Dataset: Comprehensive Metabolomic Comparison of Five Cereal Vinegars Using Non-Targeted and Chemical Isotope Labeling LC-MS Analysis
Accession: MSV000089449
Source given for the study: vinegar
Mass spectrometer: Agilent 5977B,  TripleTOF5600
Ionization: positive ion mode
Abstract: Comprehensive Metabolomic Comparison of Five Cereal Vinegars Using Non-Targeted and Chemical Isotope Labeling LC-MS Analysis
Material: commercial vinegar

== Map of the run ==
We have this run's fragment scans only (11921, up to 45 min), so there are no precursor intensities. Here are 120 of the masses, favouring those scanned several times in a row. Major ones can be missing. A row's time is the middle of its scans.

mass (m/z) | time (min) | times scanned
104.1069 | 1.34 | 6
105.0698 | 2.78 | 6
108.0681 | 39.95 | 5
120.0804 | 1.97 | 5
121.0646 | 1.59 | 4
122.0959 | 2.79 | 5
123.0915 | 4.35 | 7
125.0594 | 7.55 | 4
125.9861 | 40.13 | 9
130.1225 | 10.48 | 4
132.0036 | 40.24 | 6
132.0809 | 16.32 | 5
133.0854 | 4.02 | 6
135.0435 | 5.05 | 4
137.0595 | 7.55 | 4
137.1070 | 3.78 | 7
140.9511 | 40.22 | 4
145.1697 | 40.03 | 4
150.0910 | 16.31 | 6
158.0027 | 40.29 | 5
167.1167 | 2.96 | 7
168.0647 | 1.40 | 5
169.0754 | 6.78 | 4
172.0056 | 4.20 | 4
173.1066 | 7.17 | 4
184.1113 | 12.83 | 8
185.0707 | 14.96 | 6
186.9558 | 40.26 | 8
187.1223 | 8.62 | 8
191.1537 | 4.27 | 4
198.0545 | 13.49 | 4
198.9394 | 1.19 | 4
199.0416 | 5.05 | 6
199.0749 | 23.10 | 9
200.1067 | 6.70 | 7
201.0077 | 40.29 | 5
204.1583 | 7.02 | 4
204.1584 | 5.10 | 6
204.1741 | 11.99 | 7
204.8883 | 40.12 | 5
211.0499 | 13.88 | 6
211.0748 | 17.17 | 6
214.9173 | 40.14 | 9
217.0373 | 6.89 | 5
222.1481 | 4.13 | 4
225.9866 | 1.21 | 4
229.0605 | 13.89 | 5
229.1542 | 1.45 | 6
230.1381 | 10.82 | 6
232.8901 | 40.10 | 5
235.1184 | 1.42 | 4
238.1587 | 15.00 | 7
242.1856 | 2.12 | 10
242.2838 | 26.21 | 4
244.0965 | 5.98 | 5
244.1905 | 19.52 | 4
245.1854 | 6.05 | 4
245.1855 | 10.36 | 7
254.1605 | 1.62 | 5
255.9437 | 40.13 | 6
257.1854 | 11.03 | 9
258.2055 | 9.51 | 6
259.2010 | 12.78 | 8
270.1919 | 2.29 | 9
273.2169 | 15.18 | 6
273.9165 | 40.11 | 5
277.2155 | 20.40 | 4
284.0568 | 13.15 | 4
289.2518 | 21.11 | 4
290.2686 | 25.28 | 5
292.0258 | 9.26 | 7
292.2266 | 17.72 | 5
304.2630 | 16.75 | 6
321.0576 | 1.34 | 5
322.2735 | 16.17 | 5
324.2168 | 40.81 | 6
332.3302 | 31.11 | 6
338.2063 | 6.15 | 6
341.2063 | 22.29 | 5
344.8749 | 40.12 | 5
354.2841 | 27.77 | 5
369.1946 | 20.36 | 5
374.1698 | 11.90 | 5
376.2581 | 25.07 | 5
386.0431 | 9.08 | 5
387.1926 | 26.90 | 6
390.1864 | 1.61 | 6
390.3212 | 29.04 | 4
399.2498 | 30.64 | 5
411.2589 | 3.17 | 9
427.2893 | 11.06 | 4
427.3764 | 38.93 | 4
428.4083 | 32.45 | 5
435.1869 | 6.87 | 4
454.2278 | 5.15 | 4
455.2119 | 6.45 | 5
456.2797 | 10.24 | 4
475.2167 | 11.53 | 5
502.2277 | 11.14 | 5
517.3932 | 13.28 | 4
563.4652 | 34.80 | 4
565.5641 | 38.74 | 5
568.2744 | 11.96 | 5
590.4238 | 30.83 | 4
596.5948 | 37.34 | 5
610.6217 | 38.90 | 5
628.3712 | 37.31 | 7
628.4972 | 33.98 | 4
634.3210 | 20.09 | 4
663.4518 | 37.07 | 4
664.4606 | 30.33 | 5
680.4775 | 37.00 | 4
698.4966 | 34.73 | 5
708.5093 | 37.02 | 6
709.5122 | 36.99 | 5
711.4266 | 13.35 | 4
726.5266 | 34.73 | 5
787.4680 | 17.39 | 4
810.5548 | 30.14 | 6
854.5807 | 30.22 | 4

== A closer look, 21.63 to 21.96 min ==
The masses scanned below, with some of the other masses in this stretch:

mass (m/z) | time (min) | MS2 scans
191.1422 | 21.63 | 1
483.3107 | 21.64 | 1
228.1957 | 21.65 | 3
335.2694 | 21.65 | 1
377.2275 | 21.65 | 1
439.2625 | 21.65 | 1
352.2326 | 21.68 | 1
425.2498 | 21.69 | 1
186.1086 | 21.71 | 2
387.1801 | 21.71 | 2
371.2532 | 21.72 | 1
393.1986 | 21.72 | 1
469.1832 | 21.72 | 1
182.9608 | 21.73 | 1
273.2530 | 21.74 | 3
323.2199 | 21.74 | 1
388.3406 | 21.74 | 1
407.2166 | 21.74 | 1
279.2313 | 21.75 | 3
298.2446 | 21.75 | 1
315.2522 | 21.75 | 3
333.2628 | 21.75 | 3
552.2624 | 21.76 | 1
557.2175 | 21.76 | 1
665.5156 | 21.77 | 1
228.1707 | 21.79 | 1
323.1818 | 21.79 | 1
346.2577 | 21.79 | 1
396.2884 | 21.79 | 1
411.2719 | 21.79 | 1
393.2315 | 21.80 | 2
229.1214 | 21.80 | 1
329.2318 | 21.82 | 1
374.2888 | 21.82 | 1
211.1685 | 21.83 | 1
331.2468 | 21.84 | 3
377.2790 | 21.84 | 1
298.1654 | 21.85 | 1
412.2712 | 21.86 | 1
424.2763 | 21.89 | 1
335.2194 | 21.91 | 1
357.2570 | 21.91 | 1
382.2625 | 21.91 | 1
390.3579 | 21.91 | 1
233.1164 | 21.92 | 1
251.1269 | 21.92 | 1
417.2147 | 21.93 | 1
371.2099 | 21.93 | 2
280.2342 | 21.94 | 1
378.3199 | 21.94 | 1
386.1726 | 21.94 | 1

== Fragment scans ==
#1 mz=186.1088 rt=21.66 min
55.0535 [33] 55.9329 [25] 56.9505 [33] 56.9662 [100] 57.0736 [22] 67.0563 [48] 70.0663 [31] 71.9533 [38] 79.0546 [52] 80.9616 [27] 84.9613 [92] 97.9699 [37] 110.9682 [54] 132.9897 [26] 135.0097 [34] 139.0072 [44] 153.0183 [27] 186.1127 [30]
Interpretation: By mass alone: 70.0663 C4H8N+.

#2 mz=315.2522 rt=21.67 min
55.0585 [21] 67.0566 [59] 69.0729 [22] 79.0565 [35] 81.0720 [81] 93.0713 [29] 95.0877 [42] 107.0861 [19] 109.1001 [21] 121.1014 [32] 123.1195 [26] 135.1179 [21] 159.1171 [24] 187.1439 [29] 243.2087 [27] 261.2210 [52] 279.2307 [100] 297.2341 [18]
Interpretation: The ion is C18H35O4+. Another ion of the same compound would help confirm this.

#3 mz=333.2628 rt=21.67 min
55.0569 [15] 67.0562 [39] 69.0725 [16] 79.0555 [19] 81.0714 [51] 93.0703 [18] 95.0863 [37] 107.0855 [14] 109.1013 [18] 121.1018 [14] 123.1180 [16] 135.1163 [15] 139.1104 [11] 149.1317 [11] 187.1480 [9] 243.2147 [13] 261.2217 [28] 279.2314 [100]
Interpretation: Likely formula C18H36O5 ([M+H]+, ion C18H37O5+).
Peak formulas, by exact mass: 93.0703 = C7H9+ | 95.0863 = C7H11+ | 107.0855 = C8H11+ | 109.1013 = C8H13+ | 121.1018 = C9H13+ | 123.1180 = C9H15+ | 135.1163 = C10H15+ | 149.1317 = C11H17+ | 261.2217 = C18H29O+ | 279.2314 = C18H31O2+ loss of 3 H2O
Possible structures for C18H36O5 [M+H]+ (probability): CCCCCC(O)C(O)CC(O)CCCCCCCCC(=O)O (in silico) (5%) | 9,10,13-trihydroxystearic acid, CCCCCC(O)CCC(O)C(O)CCCCCCCC(=O)O (4%) | 9,12,13-trihydroxyoctadecanoic acid, CCCCCC(O)C(O)CCC(O)CCCCCCCC(=O)O (in silico) (3%) | none of these (88%)

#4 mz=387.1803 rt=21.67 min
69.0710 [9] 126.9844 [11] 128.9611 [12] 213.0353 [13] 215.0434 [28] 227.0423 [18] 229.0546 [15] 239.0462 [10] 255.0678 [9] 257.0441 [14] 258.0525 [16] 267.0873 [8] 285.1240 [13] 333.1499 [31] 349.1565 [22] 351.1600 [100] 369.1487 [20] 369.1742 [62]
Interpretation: Precursor loses 2 H2O to 351.1600, 3 H2O to 333.1499. By mass alone: 69.0710 C5H9+.

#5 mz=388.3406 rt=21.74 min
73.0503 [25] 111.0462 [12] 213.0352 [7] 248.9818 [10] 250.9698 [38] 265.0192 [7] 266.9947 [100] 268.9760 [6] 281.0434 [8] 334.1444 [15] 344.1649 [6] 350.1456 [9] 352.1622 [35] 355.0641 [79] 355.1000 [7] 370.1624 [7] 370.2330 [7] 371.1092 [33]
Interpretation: Reads as siloxane background ion.

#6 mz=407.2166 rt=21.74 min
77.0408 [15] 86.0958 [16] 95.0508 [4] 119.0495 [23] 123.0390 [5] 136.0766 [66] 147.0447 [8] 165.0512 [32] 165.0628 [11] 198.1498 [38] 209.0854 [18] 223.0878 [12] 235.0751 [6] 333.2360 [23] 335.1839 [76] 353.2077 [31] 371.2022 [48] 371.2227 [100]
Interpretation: By mass alone: 136.0766 C8H10NO+, 86.0958 C5H12N+.

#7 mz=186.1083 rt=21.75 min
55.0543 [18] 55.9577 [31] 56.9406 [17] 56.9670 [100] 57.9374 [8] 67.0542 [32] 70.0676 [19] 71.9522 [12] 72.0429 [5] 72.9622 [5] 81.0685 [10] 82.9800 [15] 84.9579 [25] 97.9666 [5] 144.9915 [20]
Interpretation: No confident match or formula.

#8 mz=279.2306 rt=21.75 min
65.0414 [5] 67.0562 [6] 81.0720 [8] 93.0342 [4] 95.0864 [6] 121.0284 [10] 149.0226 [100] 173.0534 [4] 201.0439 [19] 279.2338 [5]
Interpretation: The ion is C18H31O2+. This scan alone may not settle the call. Much of the strong signal is not assigned to this ion.

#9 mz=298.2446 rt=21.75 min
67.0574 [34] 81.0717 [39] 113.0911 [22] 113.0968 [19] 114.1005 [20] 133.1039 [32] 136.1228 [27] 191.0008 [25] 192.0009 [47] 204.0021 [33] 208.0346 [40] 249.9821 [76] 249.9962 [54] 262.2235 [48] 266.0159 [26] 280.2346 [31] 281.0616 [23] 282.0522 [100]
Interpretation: Precursor loses H2O to 280.2346, 2 H2O to 262.2235.

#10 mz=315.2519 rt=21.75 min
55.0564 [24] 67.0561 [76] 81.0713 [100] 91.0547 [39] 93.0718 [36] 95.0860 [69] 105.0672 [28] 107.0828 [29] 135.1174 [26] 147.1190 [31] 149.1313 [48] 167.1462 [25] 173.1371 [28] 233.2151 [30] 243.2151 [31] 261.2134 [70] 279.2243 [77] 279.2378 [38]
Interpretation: Ion formula probably C18H35O4+. This scan alone may not settle the call. Much of the strong signal is not assigned to this ion.

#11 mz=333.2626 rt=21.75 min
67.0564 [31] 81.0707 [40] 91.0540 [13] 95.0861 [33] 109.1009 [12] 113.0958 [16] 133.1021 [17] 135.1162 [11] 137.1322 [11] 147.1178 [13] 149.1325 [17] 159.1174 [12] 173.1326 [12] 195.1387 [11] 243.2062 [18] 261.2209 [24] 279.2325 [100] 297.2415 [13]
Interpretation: Likely formula C18H36O5 ([M+H]+, ion C18H37O5+).
Peak formulas, by exact mass: 81.0707 = C6H9+ | 91.0540 = C7H7+ | 95.0861 = C7H11+ | 109.1009 = C8H13+ | 113.0958 = C7H13O+ | 133.1021 = C10H13+ | 135.1162 = C10H15+ | 137.1322 = C10H17+ | 147.1178 = C11H15+ | 149.1325 = C11H17+ | 159.1174 = C12H15+ | 173.1326 = C13H17+ | 261.2209 = C18H29O+ | 279.2325 = C18H31O2+ loss of 3 H2O | 297.2415 = C18H33O3+ loss of 2 H2O
Possible structures for C18H36O5 [M+H]+ (probability): CCCCCC(O)C(O)CC(O)CCCCCCCCC(=O)O (in silico) (5%) | 9,10,13-trihydroxystearic acid, CCCCCC(O)CCC(O)C(O)CCCCCCCC(=O)O (4%) | 9,12,13-trihydroxyoctadecanoic acid, CCCCCC(O)C(O)CCC(O)CCCCCCCC(=O)O (in silico) (3%) | none of these (88%)

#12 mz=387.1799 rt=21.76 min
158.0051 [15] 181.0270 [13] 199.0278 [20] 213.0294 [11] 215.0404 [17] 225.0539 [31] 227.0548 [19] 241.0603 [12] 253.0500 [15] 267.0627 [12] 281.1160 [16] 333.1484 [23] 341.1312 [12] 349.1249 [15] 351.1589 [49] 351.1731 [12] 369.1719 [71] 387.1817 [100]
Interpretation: Likely formula C22H26O6 ([M+H]+, ion C22H27O6+).
Peak formulas, by exact mass: 225.0539 = C14H9O3+ | 227.0548 = C10H11O6+ | 281.1160 = C18H17O3+ | 333.1484 = C22H21O3+ loss of 3 H2O | 351.1589 = C22H23O4+ loss of 2 H2O | 369.1719 = C22H25O5+ loss of H2O | 387.1817 = C22H27O6+ (precursor)

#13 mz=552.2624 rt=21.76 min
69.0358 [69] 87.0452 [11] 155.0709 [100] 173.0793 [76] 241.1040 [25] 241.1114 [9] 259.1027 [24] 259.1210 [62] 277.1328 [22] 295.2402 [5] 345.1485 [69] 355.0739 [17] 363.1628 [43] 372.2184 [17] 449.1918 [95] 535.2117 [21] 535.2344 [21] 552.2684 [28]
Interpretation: The ion is C24H42NO13+.
Peak formulas, by exact mass: 87.0452 = C4H7O2+ | 155.0709 = C8H11O3+ | 259.1027 = C8H19O9+ | 259.1210 = C15H17NO3+• | 277.1328 = C15H19NO4+• | 295.2402 = C22H31+ | 355.0739 = C11H17NO12+• | 363.1628 = C16H27O9+ | 372.2184 = C22H30NO4+ | 449.1918 = C19H31NO11+• | 552.2684 = C24H42NO13+ (precursor)

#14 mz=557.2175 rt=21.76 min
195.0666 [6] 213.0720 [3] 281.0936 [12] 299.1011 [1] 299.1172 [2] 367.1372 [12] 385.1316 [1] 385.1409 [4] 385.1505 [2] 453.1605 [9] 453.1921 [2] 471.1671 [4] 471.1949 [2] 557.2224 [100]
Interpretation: Tentatively CC(O)CC(=O)OC(C)CC(=O)OC(C)CC(=O)OC(C)CC(=O)OC(C)CC(=O)OC(C)CC(=O)O (C24H38O13, [M+Na]+). Another ion of the same compound would help confirm this.
Peak formulas, by exact mass: 195.0666 = C10H11O4+ | 213.0720 = C8H14NaO5+ | 385.1505 = C18H25O9+ | 453.1921 = C17H34NaO12+ | 557.2224 = C24H38NaO13+ (precursor)

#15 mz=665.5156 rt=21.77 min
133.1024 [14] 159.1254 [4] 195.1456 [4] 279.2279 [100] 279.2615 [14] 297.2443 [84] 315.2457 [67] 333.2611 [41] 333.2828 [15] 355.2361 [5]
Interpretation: Ion formula probably C36H73O10+. Another ion of the same compound would help confirm this.

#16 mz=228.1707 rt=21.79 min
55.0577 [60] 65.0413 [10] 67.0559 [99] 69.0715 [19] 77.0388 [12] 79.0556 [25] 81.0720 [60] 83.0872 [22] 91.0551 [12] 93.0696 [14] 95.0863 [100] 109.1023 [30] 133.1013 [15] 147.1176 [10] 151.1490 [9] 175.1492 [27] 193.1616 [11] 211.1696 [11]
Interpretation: By mass alone: 133.1013 C10H13+, 109.1023 C8H13+, 95.0863 C7H11+, 93.0696 C7H9+, 77.0388 C6H5+.

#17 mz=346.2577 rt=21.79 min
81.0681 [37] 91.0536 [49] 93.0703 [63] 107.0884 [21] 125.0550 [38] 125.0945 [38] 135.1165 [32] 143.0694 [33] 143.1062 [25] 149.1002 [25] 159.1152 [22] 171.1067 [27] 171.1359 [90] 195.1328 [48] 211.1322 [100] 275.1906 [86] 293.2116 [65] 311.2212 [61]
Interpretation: Ion formula probably C18H36NO5+. Much of the strong signal is not assigned to this ion.

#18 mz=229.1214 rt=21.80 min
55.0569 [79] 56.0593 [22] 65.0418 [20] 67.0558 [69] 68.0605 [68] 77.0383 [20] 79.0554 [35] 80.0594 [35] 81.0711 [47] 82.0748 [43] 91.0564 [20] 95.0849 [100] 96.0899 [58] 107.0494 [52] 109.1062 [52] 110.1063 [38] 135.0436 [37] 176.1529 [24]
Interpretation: By mass alone: 79.0554 C6H7+, 77.0383 C6H5+.

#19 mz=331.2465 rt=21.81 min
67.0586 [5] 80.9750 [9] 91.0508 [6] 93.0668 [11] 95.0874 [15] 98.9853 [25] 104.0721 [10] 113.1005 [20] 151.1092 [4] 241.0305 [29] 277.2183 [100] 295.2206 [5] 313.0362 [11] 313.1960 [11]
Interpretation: Ion formula probably C18H35O5+.

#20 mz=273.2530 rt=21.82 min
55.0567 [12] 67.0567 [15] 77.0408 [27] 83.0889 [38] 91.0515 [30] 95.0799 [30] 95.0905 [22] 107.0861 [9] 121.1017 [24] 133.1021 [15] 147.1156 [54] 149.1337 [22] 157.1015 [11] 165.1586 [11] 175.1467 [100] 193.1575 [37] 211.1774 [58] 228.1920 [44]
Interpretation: No confident match or formula.

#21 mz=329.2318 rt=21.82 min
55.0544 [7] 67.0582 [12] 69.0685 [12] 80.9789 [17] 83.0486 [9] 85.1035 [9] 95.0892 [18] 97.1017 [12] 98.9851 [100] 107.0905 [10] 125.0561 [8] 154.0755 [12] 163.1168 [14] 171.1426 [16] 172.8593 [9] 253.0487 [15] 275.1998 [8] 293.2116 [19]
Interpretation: Ion formula probably C18H33O5+. Another ion of the same compound would help confirm this. Much of the strong signal is not assigned to this ion.

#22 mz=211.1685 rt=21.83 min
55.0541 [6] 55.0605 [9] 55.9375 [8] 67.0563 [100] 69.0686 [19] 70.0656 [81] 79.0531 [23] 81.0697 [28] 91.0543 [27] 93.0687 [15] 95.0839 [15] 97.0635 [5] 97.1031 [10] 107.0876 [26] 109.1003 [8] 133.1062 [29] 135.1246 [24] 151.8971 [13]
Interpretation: By mass alone: 81.0697 C6H9+, 55.0541 C4H7+.

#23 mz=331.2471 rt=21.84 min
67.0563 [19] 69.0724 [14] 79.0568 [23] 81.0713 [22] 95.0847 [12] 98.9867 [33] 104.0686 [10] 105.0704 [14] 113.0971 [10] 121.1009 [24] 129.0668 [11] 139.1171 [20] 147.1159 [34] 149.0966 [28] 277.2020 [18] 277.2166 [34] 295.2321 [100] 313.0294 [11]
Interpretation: Ion formula probably C18H35O5+.

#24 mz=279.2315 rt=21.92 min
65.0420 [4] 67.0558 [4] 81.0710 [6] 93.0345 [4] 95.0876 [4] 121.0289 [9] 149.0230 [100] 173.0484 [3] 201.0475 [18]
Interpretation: The ion is C18H31O2+. This scan alone may not settle the call. Much of the strong signal is not assigned to this ion.

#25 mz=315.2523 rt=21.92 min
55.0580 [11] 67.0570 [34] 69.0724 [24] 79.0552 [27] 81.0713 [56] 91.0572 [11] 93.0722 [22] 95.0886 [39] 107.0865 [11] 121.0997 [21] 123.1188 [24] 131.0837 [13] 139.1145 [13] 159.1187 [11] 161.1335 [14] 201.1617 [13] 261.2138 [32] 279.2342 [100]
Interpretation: Ion formula probably C18H35O4+. This scan alone may not settle the call. Much of the strong signal is not assigned to this ion.

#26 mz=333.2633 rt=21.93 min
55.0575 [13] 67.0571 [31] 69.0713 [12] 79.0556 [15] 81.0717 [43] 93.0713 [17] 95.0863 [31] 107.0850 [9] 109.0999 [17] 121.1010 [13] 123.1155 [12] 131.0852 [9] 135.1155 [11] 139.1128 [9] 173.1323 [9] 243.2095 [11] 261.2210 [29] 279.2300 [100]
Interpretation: The ion is C18H37O5+. Another ion of the same compound would help confirm this.

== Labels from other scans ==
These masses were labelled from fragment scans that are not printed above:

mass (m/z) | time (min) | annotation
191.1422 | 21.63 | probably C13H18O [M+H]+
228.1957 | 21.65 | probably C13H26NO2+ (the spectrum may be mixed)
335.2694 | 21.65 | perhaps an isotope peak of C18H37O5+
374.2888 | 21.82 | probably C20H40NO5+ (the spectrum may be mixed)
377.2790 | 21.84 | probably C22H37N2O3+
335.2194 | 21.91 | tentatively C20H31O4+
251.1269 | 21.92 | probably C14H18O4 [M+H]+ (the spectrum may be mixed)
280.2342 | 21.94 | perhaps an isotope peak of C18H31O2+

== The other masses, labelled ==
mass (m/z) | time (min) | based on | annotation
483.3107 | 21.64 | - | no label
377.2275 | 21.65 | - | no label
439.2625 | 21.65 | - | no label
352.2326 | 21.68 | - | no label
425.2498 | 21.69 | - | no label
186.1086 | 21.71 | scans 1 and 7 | no label
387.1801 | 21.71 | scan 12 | probably C22H26O6 [M+H]+
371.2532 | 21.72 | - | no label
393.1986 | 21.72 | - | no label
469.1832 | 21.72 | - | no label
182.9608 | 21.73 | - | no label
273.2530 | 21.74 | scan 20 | no label
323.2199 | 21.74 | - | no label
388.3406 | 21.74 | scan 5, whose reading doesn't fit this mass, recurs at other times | no label (perhaps background, or a peak's tail)
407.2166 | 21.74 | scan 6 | no label
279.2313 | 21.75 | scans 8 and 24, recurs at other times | probably C18H31O2+ (the spectrum may be mixed) (perhaps background, or a peak's tail)
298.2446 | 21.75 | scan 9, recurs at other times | no label (perhaps background, or a peak's tail)
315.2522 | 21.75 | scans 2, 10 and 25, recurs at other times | probably C18H35O4+ (perhaps background, or a peak's tail)
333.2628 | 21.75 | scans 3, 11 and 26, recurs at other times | probably C18H36O5 [M+H]+ (perhaps background, or a peak's tail)
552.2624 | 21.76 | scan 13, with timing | probably [M+NH4]+ of the molecule that gives 557.2175 (C24H38O13), usually a lab contaminant
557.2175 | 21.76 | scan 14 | tentatively CC(O)CC(=O)OC(C)CC(=O)OC(C)CC(=O)OC(C)CC(=O)OC(C)CC(=O)OC(C)CC(=O)O, C24H38O13 [M+Na]+, usually a lab contaminant
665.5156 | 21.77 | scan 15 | tentatively C36H73O10+
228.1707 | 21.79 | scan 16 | no label
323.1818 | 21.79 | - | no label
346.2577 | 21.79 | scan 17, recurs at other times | tentatively C18H36NO5+ (the spectrum may be mixed) (perhaps background, or a peak's tail)
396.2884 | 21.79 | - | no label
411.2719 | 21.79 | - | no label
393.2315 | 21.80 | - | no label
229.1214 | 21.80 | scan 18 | no label
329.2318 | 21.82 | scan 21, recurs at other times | tentatively C18H33O5+ (the spectrum may be mixed) (perhaps background, or a peak's tail)
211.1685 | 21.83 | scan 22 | no label
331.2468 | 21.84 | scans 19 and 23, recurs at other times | tentatively C18H35O5+ (perhaps background, or a peak's tail)
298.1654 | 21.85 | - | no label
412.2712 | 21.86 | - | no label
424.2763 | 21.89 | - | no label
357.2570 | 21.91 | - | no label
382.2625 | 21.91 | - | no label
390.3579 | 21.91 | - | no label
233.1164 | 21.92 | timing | probably [M+H-H2O]+ of the molecule that gives 251.1269 (C14H18O4)
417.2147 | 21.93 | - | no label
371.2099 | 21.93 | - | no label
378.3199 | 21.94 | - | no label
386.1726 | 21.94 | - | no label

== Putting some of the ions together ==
- At 21.76 min, 2 masses probably come from one molecule, tentatively CC(O)CC(=O)OC(C)CC(=O)OC(C)CC(=O)OC(C)CC(=O)OC(C)CC(=O)OC(C)CC(=O)O (C24H38O13), usually a lab contaminant: 557.2175 [M+Na]+ and 552.2624 [M+NH4]+.
- At 21.92 min, 2 masses probably come from one molecule, C14H18O4: 251.1269 [M+H]+ and 233.1164 [M+H-H2O]+.